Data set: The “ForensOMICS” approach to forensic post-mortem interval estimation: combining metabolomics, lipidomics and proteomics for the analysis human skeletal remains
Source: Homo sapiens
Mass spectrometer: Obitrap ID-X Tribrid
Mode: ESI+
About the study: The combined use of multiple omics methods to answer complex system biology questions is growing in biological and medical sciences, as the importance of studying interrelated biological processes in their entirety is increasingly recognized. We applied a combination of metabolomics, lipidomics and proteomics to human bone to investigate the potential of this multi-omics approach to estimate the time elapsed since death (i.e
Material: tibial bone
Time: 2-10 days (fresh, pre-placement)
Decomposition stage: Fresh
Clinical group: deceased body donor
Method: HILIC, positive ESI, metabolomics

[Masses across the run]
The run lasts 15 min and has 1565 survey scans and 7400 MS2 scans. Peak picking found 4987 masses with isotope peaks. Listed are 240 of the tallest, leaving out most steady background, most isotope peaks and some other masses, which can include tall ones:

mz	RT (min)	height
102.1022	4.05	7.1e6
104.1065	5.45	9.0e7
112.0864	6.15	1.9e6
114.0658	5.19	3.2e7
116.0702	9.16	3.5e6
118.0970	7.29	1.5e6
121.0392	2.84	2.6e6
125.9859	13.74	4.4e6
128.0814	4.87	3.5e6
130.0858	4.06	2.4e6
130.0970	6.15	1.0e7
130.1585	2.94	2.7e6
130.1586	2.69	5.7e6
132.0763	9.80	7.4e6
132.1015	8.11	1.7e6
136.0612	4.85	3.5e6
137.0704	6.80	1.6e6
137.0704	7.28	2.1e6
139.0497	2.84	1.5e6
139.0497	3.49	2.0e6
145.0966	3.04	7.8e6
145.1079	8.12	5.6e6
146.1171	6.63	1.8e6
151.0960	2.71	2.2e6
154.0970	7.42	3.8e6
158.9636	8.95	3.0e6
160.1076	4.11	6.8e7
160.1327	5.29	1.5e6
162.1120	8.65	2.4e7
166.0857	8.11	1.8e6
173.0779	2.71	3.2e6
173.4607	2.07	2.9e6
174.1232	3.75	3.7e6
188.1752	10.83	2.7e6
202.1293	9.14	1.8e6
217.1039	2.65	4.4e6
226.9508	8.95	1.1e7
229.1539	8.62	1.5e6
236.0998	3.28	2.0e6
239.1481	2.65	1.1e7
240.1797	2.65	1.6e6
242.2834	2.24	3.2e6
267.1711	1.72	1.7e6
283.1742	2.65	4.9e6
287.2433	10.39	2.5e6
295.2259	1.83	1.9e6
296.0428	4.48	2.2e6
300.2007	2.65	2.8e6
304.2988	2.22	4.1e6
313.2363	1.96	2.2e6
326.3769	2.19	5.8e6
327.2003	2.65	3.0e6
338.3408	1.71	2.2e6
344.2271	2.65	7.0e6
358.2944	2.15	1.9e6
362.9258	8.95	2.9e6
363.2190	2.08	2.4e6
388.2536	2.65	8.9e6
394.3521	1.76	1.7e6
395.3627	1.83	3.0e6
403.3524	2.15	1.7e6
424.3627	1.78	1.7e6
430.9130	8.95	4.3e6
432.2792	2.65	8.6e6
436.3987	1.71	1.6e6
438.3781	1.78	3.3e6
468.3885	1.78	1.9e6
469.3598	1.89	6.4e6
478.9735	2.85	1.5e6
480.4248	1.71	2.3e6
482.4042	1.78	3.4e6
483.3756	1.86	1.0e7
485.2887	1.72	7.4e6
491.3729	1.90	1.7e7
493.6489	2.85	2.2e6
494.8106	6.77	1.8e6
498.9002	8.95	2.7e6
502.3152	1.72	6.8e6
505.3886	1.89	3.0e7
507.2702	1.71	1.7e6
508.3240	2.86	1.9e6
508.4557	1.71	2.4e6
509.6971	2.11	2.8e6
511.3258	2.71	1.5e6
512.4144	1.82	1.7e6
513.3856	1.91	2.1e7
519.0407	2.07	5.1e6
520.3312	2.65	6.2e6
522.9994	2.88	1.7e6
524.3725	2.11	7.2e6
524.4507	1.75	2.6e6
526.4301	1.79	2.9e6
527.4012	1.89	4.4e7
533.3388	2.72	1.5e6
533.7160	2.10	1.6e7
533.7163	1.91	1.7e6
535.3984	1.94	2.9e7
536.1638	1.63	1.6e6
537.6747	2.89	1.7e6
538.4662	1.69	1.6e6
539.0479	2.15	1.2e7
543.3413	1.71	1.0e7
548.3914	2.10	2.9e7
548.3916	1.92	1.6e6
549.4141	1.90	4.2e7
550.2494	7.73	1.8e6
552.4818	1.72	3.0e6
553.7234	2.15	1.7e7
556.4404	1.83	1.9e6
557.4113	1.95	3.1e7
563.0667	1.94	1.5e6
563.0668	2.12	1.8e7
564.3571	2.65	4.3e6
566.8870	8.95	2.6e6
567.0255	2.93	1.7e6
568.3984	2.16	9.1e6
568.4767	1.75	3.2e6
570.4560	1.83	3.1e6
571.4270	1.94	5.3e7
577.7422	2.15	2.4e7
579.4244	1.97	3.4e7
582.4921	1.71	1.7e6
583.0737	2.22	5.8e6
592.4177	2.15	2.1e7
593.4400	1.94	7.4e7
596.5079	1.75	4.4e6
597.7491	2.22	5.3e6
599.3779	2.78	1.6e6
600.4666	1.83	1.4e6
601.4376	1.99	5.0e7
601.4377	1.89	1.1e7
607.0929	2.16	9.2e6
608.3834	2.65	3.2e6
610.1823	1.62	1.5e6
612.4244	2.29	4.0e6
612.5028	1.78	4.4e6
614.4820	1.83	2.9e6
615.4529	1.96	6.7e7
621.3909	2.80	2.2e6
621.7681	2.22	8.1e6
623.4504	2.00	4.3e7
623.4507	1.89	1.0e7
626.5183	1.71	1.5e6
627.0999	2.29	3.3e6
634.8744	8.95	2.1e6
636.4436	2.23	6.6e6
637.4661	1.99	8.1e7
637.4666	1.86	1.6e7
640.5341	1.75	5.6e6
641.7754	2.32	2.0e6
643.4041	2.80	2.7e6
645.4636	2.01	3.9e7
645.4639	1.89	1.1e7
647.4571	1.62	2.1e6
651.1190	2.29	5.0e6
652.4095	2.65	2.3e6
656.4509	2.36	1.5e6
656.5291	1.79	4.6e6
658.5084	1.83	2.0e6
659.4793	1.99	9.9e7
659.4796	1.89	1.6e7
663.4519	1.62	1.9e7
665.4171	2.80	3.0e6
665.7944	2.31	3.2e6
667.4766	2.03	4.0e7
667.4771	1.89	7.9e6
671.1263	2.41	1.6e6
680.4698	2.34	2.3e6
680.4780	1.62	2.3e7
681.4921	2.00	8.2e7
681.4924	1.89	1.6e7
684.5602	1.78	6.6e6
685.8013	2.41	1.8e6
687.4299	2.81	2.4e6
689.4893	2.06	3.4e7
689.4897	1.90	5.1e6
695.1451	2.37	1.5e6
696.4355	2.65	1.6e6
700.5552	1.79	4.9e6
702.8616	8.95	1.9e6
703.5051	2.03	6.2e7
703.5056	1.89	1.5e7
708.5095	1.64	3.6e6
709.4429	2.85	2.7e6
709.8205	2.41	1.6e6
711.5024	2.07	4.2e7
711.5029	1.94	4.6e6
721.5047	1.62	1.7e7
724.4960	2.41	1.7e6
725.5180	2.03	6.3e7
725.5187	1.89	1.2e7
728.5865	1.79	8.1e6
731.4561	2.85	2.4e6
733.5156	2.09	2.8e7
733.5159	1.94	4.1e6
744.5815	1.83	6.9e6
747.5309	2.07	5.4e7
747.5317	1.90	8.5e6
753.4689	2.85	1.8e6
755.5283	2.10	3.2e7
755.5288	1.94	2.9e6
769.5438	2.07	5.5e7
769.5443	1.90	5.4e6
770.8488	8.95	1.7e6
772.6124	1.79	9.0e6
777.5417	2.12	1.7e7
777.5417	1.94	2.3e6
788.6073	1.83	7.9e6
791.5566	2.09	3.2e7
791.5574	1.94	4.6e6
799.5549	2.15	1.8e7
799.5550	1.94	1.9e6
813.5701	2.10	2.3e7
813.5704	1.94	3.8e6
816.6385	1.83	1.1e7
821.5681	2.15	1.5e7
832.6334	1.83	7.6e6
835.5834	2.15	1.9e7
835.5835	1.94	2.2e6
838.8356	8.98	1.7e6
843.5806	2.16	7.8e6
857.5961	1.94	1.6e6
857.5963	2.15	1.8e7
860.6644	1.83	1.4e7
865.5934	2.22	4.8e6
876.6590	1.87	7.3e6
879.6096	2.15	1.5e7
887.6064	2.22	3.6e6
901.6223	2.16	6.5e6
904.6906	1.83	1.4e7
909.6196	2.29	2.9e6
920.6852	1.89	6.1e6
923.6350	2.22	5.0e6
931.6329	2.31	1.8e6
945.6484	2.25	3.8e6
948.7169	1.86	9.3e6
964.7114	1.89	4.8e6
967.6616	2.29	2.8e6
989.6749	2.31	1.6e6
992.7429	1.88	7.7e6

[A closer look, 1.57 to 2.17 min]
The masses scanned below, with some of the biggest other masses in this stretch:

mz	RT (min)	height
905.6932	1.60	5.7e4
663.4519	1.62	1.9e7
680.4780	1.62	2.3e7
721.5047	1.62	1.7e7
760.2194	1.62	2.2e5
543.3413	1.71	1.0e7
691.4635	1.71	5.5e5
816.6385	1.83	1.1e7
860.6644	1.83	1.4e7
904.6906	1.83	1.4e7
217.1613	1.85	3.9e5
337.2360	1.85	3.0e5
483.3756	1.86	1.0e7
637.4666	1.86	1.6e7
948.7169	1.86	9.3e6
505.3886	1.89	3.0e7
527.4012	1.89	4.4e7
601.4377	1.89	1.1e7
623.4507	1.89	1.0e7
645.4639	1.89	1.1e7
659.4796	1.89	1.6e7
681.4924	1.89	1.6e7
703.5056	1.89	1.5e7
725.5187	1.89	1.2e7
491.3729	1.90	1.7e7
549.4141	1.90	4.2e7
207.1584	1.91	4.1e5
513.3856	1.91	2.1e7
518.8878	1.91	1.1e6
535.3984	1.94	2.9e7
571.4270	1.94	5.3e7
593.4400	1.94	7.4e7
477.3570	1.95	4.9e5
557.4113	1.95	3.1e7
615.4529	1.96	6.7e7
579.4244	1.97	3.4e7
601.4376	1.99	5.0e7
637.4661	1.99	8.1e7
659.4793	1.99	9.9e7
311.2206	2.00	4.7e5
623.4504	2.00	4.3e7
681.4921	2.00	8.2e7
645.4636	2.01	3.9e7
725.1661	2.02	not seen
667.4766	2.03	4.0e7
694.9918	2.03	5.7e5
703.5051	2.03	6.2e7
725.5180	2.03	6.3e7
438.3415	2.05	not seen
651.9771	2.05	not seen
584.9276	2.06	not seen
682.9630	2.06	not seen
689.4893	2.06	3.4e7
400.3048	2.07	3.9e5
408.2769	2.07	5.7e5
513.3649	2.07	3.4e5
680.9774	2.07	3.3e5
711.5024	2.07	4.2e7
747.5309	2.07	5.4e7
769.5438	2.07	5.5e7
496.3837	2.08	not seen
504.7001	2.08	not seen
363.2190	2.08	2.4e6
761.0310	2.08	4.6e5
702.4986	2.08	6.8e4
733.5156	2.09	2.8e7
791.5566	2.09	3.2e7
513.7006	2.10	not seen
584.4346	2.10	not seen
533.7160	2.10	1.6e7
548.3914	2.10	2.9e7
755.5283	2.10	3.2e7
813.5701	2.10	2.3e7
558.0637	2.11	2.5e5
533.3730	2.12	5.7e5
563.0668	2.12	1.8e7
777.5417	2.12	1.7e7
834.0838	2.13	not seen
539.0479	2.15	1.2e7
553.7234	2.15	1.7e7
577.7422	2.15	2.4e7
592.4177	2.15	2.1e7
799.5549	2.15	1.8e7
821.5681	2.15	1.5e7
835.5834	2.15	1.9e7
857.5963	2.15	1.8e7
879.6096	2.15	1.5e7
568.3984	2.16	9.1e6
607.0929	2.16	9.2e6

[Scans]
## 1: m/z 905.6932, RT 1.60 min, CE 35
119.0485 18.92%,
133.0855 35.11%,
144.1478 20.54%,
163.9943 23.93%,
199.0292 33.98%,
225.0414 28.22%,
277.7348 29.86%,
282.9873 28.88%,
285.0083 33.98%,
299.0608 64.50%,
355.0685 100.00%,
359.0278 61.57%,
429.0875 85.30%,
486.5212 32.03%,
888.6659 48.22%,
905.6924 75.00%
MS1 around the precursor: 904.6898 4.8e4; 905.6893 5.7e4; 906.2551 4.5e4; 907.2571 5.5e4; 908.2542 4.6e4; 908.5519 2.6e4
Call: Losses from the precursor: NH3 to 888.6659. No confident formula. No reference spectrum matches.

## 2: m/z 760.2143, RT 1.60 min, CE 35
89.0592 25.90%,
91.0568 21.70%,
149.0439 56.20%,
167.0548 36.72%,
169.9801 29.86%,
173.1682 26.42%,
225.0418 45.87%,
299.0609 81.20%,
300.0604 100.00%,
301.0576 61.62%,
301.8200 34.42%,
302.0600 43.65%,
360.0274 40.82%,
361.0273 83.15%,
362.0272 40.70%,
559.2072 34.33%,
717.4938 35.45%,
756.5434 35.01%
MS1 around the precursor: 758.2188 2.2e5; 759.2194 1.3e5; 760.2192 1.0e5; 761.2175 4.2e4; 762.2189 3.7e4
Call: No confident formula. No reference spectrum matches.

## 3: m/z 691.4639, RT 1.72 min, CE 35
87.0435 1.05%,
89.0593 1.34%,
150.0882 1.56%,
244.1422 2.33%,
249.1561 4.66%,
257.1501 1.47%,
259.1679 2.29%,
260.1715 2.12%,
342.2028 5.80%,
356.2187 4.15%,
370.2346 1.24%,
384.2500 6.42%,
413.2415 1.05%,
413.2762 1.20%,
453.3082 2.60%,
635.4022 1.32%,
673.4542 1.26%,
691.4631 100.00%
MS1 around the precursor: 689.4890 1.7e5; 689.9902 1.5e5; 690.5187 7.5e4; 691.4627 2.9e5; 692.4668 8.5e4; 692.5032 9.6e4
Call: Losses from the precursor: C4H8 to 635.4022. No confident formula. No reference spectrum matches.

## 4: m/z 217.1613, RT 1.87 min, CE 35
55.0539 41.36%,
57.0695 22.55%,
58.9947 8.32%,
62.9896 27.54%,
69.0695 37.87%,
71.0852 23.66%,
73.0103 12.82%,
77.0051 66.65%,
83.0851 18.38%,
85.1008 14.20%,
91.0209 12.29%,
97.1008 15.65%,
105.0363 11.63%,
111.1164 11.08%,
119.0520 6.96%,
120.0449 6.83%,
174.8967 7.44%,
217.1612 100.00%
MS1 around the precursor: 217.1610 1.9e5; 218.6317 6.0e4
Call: Ion C12H25OS+, likely [M+H]+ of C12H24OS; structure open. Estimated probability 0.91.
Possible structures for C12H24OS [M+H]+ (probability): CCCCCCCCCCCC=S=O (in silico) 0.10; other 0.90
Fragment ions: 217.1612 C12H25OS+ precursor; 119.0520 C5H11OS+ (C7H14 lost); 111.1164 C8H15+ (C4H10OS lost); 105.0363 C4H9OS+ (C8H16 lost); 97.1008 C7H13+ (C5H12OS lost); 91.0209 C3H7OS+ (C9H18 lost); 85.1008 C6H13+ (C6H12OS lost); 83.0851 C6H11+ (C6H14OS lost); 77.0051 C2H5OS+ (C10H20 lost); 73.0103 C3H5S+ (C9H20O lost); 71.0852 C5H11+ (C7H14OS lost); 69.0695 C5H9+ (C7H16OS lost); 62.9896 CH3OS+ (C11H22 lost); 58.9947 C2H3S+ (C10H22O lost); 57.0695 C4H9+ (C8H16OS lost); 55.0539 C4H7+ (C8H18OS lost)

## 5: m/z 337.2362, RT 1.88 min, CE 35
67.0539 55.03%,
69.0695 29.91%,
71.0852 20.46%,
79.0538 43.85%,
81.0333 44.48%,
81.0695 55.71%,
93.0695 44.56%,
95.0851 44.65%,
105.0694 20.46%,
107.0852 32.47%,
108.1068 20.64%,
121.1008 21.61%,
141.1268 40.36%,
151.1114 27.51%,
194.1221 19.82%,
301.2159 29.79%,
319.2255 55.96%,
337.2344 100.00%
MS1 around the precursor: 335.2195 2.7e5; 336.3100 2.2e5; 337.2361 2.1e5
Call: The ion is C20H33O4+. Estimated probability 1.00.
Fragment ions: 337.2344 C20H33O4+ precursor; 319.2255 C20H31O3+ (H2O lost); 151.1114 C10H15O+ (C10H18O3 lost); 141.1268 C9H17O+ (C11H16O3 lost); 121.1008 C9H13+; 107.0852 C8H11+; 105.0694 C8H9+; 95.0851 C7H11+; 93.0695 C7H9+; 81.0695 C6H9+; 81.0333 C5H5O+; 79.0538 C6H7+; 71.0852 C5H11+; 69.0695 C5H9+; 67.0539 C5H7+

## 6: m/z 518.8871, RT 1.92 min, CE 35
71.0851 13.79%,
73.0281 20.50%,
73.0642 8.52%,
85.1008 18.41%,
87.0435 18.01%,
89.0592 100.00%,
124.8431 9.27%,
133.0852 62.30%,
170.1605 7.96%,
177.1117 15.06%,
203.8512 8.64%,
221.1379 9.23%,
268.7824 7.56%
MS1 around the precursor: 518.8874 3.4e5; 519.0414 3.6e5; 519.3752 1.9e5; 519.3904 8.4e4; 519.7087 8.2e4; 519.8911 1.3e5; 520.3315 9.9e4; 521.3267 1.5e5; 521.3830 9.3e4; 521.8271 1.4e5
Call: Reads as multiply charged ion. This ion alone may not settle the call. Estimated probability 0.90. The spectrum may be mixed.

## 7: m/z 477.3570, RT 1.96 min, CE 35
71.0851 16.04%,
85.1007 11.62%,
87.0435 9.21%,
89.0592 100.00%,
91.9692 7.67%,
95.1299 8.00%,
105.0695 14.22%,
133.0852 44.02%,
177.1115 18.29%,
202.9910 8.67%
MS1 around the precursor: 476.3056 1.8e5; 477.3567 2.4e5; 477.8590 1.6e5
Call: No confident formula. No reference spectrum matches.

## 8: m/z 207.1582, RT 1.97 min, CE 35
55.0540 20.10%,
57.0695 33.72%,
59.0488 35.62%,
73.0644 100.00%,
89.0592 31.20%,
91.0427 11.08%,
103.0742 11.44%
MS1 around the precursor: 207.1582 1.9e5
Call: Ion C10H23O4+, likely [M+H]+ of C10H22O4; structure open. Estimated probability 0.97. Likely class: Organooxygen compounds.
Possible structures for C10H22O4 [M+H]+ (probability): COCC(C)OCC(C)OCC(C)O 0.23; 3-[3-(3-methoxypropoxy)propoxy]propan-1-ol, COCCCOCCCOCCCO 0.05; 1-[1-(2-methoxypropoxy)propan-2-yloxy]propan-2-ol, COC(C)COCC(C)OCC(C)O 0.03; other 0.69
Fragment ions: 103.0742 C5H11O2+ (C5H12O2 lost); 89.0592 C4H9O2+ (C6H14O2 lost); 73.0644 C4H9O+ (C6H14O3 lost); 59.0488 C3H7O+ (C7H16O3 lost); 57.0695 C4H9+ (C6H14O4 lost); 55.0540 C4H7+

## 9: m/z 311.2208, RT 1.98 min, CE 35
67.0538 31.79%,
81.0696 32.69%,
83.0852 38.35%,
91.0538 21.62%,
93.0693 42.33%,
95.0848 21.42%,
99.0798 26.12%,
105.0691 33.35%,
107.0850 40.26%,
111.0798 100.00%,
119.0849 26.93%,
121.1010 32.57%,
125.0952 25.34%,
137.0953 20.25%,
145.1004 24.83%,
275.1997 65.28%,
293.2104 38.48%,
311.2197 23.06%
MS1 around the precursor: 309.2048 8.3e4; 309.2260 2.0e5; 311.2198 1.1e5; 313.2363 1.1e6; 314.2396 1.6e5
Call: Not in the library, but it fragments like FA 18:2;O offset by +13.9793 = +O -H2. Likely C18H30O4, observed as [M+H]+. The scaffold is a hypothesis.
Fragment ions: 311.2197 C18H31O4+ precursor; 293.2104 C18H29O3+ (H2O lost); 275.1997 C18H27O2+ (2 H2O lost); 145.1004 C11H13+; 137.0953 C9H13O+ (C9H18O3 lost); 125.0952 C8H13O+ (C10H18O3 lost); 121.1010 C9H13+ (C9H18O4 lost); 119.0849 C9H11+ (C9H20O4 lost); 111.0798 C7H11O+; 107.0850 C8H11+; 105.0691 C8H9+; 99.0798 C6H11O+; 95.0848 C7H11+; 93.0693 C7H9+; 91.0538 C7H7+; 83.0852 C6H11+; 81.0696 C6H9+; 67.0538 C5H7+

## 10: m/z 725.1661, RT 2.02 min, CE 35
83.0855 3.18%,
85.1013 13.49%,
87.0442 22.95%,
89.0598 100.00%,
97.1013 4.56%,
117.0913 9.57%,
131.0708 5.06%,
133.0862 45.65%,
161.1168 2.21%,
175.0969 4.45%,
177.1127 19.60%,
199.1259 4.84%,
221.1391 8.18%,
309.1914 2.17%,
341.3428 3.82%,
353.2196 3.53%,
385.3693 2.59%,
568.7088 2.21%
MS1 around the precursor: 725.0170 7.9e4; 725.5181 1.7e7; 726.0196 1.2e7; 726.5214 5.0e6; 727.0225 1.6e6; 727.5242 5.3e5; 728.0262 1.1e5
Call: No confident formula. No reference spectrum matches.

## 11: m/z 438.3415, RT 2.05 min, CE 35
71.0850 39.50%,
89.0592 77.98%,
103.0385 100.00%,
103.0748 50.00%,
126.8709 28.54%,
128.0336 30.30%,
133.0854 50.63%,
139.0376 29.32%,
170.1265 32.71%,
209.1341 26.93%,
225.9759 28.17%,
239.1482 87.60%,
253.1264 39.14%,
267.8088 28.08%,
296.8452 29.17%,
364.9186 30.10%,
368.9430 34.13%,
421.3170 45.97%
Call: Best ion formula, uncertain: C22H48NO7+. Estimated probability 0.77.
Fragment ions: 253.1264 C10H21O7+ (C12H27N lost); 239.1482 C10H23O6+ (C12H25NO lost); 139.0376 C7H7O3+; 133.0854 C6H13O3+; 103.0748 C5H11O2+; 103.0385 C4H7O3+; 89.0592 C4H9O2+; 71.0850 C5H11+

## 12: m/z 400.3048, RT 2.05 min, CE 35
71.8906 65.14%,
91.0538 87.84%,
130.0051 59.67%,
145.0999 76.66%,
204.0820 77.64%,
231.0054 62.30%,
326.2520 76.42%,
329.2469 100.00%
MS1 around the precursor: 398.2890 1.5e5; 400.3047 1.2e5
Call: [M+NH4]+ of C22H38O5; best candidate, uncertain: 15(R)-15-methyl Prostaglandin F2-alpha methyl ester, CCCCCC(C)(O)C=CC1C(O)CC(O)C1CC=CCCCC(=O)OC.

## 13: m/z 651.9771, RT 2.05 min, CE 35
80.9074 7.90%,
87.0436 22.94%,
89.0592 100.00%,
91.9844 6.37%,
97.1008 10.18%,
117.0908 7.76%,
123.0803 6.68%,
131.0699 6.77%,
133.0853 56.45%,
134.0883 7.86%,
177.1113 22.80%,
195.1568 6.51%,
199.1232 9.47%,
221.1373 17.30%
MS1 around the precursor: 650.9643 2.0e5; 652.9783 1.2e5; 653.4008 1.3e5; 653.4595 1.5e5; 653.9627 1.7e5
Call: No confident formula. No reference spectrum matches.

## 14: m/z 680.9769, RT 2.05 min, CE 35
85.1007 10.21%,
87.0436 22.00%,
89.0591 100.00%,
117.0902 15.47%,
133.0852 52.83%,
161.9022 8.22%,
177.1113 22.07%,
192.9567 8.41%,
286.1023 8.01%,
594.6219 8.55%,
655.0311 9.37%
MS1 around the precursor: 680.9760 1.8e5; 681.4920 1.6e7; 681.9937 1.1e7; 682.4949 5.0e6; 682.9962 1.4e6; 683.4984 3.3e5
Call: No confident formula. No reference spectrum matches. The spectrum may be mixed.

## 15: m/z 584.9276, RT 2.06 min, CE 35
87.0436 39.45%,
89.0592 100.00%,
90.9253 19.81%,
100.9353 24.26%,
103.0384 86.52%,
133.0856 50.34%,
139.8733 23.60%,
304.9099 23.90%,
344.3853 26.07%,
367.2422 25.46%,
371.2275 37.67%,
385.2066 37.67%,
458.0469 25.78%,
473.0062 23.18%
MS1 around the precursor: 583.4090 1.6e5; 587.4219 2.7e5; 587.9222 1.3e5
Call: No confident formula. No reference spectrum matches.

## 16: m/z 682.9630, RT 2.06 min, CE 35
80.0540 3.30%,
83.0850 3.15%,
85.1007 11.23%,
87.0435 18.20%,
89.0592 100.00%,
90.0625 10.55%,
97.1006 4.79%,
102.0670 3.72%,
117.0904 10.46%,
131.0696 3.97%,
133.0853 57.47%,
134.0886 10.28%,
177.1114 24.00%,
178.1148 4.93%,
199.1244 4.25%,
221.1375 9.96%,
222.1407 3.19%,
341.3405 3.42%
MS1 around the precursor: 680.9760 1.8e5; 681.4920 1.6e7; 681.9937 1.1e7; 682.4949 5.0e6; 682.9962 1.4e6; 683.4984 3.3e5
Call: No confident formula. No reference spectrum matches.

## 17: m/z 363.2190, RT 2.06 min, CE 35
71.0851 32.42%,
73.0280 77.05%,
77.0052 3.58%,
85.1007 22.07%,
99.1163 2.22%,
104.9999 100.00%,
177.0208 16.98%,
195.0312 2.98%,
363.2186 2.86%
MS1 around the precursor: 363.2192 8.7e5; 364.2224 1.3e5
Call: Best ion formula, uncertain: C18H35O5S+. Estimated probability 0.80.
Possible structures for C18H34O5S [M+H]+ (probability): CCCCCCCCCCCCOC(=O)CCS(=O)CCC(=O)O (in silico) 0.17; other 0.83
Fragment ions: 363.2186 C18H35O5S+ precursor; 177.0208 C6H9O4S+ (C12H26O lost); 104.9999 C3H5O2S+; 85.1007 C6H13+; 73.0280 C3H5O2+; 71.0851 C5H11+

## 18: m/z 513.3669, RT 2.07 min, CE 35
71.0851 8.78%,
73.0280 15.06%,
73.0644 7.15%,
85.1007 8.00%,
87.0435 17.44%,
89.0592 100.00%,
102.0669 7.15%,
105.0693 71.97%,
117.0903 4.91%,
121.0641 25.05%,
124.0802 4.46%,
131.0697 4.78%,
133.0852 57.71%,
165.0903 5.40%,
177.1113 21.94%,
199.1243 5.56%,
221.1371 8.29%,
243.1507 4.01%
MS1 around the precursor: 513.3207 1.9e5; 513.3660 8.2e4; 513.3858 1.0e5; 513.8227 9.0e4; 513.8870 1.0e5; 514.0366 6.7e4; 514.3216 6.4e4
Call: No confident formula. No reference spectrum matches. The spectrum may be mixed.

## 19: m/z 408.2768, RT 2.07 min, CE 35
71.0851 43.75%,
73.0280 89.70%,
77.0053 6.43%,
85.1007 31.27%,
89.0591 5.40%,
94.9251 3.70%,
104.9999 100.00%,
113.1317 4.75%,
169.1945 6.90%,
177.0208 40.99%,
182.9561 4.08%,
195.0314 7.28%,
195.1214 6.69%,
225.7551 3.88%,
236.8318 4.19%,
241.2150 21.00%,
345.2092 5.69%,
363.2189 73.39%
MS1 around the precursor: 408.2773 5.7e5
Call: Best ion formula, uncertain: C20H42NO5S+. Estimated probability 0.72.
Fragment ions: 363.2189 C18H35O5S+ (C2H7N lost); 241.2150 C15H29O2+ (C5H13NO3S lost); 195.1214 C8H19O5+; 195.0314 C6H11O5S+; 177.0208 C6H9O4S+; 169.1945 C12H25+; 113.1317 C8H17+; 104.9999 C3H5O2S+; 85.1007 C6H13+; 77.0053 C2H5OS+; 73.0280 C3H5O2+; 71.0851 C5H11+

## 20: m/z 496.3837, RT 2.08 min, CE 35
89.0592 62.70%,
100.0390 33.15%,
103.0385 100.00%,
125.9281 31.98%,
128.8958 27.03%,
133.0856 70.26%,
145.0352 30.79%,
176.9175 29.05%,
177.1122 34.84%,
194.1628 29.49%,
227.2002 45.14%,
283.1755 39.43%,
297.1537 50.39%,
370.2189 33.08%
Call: Best ion formula, uncertain: C25H54NO8+. This scan alone may not settle the call. Estimated probability 0.86.
Fragment ions: 297.1537 C12H25O8+ (C13H29N lost); 227.2002 C14H27O2+; 177.1122 C8H17O4+; 133.0856 C6H13O3+; 103.0385 C4H7O3+; 89.0592 C4H9O2+

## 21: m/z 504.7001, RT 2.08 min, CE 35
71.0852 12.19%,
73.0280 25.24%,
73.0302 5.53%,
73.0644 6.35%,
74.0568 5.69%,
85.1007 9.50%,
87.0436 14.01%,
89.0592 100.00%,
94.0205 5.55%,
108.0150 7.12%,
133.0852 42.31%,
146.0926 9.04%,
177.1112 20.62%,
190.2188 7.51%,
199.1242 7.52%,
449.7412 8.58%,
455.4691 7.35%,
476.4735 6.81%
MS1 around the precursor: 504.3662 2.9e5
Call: No confident formula. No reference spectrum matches.

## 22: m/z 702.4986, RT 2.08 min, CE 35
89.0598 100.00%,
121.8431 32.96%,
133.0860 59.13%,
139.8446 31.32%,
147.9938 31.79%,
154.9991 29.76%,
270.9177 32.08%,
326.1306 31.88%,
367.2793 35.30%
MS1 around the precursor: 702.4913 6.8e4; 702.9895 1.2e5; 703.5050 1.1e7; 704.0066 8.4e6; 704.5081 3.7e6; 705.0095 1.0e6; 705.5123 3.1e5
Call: Best ion formula, uncertain: C34H72NO13+. This scan alone may not settle the call.

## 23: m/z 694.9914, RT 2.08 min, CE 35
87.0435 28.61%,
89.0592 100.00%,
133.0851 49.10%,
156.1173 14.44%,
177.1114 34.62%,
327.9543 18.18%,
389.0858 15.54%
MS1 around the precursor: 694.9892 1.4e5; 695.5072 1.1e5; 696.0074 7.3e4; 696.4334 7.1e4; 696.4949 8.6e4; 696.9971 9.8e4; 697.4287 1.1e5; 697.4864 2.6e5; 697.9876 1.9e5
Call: No confident formula. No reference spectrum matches.

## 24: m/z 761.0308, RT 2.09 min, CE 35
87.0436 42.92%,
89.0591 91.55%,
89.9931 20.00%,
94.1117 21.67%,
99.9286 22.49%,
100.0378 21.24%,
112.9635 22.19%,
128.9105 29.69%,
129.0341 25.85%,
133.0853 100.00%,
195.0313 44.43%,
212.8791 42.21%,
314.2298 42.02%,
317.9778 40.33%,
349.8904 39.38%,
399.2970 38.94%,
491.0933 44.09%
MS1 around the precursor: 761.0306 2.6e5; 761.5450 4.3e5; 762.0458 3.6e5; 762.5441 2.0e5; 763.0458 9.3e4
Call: No confident formula. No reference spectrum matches. The spectrum may be mixed.

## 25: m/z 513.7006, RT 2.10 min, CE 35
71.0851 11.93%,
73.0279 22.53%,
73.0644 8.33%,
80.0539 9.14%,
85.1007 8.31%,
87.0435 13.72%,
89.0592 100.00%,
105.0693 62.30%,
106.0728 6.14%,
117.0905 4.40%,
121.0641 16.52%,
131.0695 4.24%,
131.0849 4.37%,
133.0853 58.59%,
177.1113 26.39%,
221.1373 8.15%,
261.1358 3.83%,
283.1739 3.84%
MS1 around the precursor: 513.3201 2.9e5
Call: No confident formula. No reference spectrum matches.

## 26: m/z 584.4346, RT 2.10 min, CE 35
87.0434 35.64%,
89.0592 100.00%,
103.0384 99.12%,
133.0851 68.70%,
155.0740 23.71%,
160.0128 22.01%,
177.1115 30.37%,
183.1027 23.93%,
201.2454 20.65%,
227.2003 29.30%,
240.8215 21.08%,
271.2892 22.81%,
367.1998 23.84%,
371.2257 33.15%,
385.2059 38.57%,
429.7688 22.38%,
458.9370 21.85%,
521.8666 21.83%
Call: Best ion formula, uncertain: C29H62NO10+. Estimated probability 0.79.
Fragment ions: 385.2059 C16H33O10+ (C13H29N lost); 371.2257 C16H35O9+; 227.2003 C14H27O2+; 183.1027 C13H13N+•; 177.1115 C8H17O4+; 133.0851 C6H13O3+; 103.0384 C4H7O3+; 89.0592 C4H9O2+; 87.0434 C4H7O2+

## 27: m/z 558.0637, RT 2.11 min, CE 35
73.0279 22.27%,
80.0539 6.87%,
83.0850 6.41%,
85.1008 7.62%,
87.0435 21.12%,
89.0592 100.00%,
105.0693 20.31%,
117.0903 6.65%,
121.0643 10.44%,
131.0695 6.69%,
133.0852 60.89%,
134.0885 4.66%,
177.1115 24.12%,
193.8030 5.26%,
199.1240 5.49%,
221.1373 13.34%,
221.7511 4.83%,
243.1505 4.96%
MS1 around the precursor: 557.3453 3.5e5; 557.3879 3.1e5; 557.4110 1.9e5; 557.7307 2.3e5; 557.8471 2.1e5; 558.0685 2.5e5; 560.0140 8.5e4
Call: No confident formula. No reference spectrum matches. The spectrum may be mixed.

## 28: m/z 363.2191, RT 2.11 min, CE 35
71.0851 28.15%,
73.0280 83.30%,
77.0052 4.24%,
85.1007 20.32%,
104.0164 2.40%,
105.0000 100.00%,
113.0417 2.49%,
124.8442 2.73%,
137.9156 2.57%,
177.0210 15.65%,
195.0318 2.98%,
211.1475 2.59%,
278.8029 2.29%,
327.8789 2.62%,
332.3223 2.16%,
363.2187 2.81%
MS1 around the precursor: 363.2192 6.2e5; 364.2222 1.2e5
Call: Best ion formula, uncertain: C18H35O5S+. This scan alone may not settle the call. Estimated probability 0.78.
Possible structures for C18H34O5S [M+H]+ (probability): CCCCCCCCCCCCOC(=O)CCS(=O)CCC(=O)O (in silico) 0.12; other 0.88
Fragment ions: 363.2187 C18H35O5S+ precursor; 177.0210 C6H9O4S+ (C12H26O lost); 105.0000 C3H5O2S+; 85.1007 C6H13+; 77.0052 C2H5OS+; 73.0280 C3H5O2+; 71.0851 C5H11+

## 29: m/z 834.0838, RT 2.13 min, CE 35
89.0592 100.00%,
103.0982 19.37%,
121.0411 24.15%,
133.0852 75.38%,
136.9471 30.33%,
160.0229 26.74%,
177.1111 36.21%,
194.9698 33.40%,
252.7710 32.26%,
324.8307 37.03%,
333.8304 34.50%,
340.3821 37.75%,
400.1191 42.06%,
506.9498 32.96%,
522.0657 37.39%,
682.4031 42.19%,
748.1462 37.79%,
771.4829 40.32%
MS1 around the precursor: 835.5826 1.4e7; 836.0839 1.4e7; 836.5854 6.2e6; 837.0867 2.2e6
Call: No confident formula. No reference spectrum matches.

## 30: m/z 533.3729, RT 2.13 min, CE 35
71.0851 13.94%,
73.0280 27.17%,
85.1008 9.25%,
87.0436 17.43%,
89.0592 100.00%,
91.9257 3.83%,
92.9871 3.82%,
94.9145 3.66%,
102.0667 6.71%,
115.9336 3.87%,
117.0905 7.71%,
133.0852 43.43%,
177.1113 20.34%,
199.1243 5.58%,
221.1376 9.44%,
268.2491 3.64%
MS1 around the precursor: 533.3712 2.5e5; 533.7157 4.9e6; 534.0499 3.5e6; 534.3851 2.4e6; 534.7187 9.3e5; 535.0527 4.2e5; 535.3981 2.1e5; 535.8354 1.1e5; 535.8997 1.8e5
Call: No confident formula. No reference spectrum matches. The spectrum may be mixed.

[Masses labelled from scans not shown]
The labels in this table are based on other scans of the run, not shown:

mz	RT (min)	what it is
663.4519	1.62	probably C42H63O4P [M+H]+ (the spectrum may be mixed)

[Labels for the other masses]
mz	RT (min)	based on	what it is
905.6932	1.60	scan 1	not assigned
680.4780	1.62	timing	probably [M+NH4]+ of the molecule that gives 663.4519 (C42H63O4P)
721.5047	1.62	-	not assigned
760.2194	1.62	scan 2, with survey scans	probably an isotope peak of 758.2195
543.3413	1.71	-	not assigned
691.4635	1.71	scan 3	not assigned
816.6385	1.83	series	likely a PEG-type polymer or detergent, in a series 44.026 Da apart in neutral mass
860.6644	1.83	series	likely a PEG-type polymer or detergent, in a series 44.026 Da apart in neutral mass
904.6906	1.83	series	likely a PEG-type polymer or detergent, in a series 44.026 Da apart in neutral mass
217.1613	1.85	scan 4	probably C12H24OS [M+H]+
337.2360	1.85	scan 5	C20H33O4+
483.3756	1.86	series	likely a PEG-type polymer or detergent, in a series 44.026 Da apart in neutral mass
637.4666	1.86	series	likely a PEG-type polymer or detergent, in a series 44.026 Da apart in neutral mass
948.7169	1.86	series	likely a PEG-type polymer or detergent, in a series 44.026 Da apart in neutral mass
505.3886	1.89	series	likely a PEG-type polymer or detergent, in a series 44.026 Da apart in neutral mass
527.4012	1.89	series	likely a PEG-type polymer or detergent, in a series 44.026 Da apart in neutral mass
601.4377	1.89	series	likely a PEG-type polymer or detergent, in a series 44.026 Da apart in neutral mass
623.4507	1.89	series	likely a PEG-type polymer or detergent, in a series 44.026 Da apart in neutral mass
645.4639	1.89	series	likely a PEG-type polymer or detergent, in a series 44.026 Da apart in neutral mass
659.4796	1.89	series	likely a PEG-type polymer or detergent, in a series 44.026 Da apart in neutral mass
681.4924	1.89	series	likely a PEG-type polymer or detergent, in a series 44.026 Da apart in neutral mass
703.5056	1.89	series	likely a PEG-type polymer or detergent, in a series 44.026 Da apart in neutral mass
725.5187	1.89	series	likely a PEG-type polymer or detergent, in a series 44.026 Da apart in neutral mass
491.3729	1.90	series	likely a PEG-type polymer or detergent, in a series 44.026 Da apart in neutral mass
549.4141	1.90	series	likely a PEG-type polymer or detergent, in a series 44.026 Da apart in neutral mass
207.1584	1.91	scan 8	probably C10H22O4 [M+H]+
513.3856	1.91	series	likely a PEG-type polymer or detergent, in a series 44.026 Da apart in neutral mass
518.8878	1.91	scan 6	probably a multiply charged ion, in a PEG-type series, so probably a contaminant
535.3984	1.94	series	likely a PEG-type polymer or detergent, in a series 44.026 Da apart in neutral mass
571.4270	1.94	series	likely a PEG-type polymer or detergent, in a series 44.026 Da apart in neutral mass
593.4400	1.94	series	likely a PEG-type polymer or detergent, in a series 44.026 Da apart in neutral mass
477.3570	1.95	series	likely a PEG-type polymer or detergent, in a series 44.026 Da apart in neutral mass
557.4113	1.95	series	likely a PEG-type polymer or detergent, in a series 44.026 Da apart in neutral mass
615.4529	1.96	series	likely a PEG-type polymer or detergent, in a series 44.026 Da apart in neutral mass
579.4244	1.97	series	likely a PEG-type polymer or detergent, in a series 44.026 Da apart in neutral mass
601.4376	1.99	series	likely a PEG-type polymer or detergent, in a series 44.026 Da apart in neutral mass
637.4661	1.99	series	likely a PEG-type polymer or detergent, in a series 44.026 Da apart in neutral mass
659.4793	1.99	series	likely a PEG-type polymer or detergent, in a series 44.026 Da apart in neutral mass
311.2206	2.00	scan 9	probably C18H30O4 [M+H]+
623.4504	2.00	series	likely a PEG-type polymer or detergent, in a series 44.026 Da apart in neutral mass
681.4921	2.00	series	likely a PEG-type polymer or detergent, in a series 44.026 Da apart in neutral mass
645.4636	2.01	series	likely a PEG-type polymer or detergent, in a series 44.026 Da apart in neutral mass
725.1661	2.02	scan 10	not assigned
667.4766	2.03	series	likely a PEG-type polymer or detergent, in a series 44.026 Da apart in neutral mass
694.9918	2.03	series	likely a PEG-type polymer or detergent, in a series 44.026 Da apart in neutral mass
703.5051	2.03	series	likely a PEG-type polymer or detergent, in a series 44.026 Da apart in neutral mass
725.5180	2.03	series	likely a PEG-type polymer or detergent, in a series 44.026 Da apart in neutral mass
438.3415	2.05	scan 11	tentatively C22H48NO7+ (not in the survey scan, so doubtful)
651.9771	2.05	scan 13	not assigned
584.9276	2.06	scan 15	not assigned
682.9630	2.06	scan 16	not assigned
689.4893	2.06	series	likely a PEG-type polymer or detergent, in a series 44.026 Da apart in neutral mass
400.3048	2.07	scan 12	tentatively 15(R)-15-methyl Prostaglandin F2-alpha methyl ester, C22H38O5 [M+NH4]+
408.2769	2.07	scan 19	tentatively C20H42NO5S+
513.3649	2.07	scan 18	not assigned
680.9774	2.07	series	likely a PEG-type polymer or detergent, in a series 44.026 Da apart in neutral mass
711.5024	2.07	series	likely a PEG-type polymer or detergent, in a series 44.026 Da apart in neutral mass
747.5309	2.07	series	likely a PEG-type polymer or detergent, in a series 44.026 Da apart in neutral mass
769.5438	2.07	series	likely a PEG-type polymer or detergent, in a series 44.026 Da apart in neutral mass
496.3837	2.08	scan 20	tentatively C25H54NO8+ (not in the survey scan, so doubtful)
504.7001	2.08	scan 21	not assigned
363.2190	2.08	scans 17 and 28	tentatively C18H35O5S+
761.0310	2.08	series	likely a PEG-type polymer or detergent, in a series 44.026 Da apart in neutral mass
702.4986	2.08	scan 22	tentatively C34H72NO13+
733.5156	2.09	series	likely a PEG-type polymer or detergent, in a series 44.026 Da apart in neutral mass
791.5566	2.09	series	likely a PEG-type polymer or detergent, in a series 44.026 Da apart in neutral mass
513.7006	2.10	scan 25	not assigned
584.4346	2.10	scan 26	tentatively C29H62NO10+ (not in the survey scan, so doubtful)
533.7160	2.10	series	likely a PEG-type polymer or detergent, in a series 44.026 Da apart in neutral mass
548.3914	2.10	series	likely a PEG-type polymer or detergent, in a series 44.026 Da apart in neutral mass
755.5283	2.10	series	likely a PEG-type polymer or detergent, in a series 44.026 Da apart in neutral mass
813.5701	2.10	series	likely a PEG-type polymer or detergent, in a series 44.026 Da apart in neutral mass
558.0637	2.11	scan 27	not assigned
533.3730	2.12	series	likely a PEG-type polymer or detergent, in a series 44.026 Da apart in neutral mass
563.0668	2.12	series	likely a PEG-type polymer or detergent, in a series 44.026 Da apart in neutral mass
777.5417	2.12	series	likely a PEG-type polymer or detergent, in a series 44.026 Da apart in neutral mass
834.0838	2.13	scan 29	not assigned
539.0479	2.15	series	likely a PEG-type polymer or detergent, in a series 44.026 Da apart in neutral mass
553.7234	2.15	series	likely a PEG-type polymer or detergent, in a series 44.026 Da apart in neutral mass
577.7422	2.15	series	likely a PEG-type polymer or detergent, in a series 44.026 Da apart in neutral mass
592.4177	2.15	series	likely a PEG-type polymer or detergent, in a series 44.026 Da apart in neutral mass
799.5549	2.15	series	likely a PEG-type polymer or detergent, in a series 44.026 Da apart in neutral mass
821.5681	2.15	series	likely a PEG-type polymer or detergent, in a series 44.026 Da apart in neutral mass
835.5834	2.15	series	likely a PEG-type polymer or detergent, in a series 44.026 Da apart in neutral mass
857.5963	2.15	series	likely a PEG-type polymer or detergent, in a series 44.026 Da apart in neutral mass
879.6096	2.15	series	likely a PEG-type polymer or detergent, in a series 44.026 Da apart in neutral mass
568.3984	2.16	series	likely a PEG-type polymer or detergent, in a series 44.026 Da apart in neutral mass
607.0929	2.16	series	likely a PEG-type polymer or detergent, in a series 44.026 Da apart in neutral mass

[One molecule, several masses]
- At 1.62 min, 2 masses probably come from one molecule, C42H63O4P: 663.4519 [M+H]+ and 680.4780 [M+NH4]+.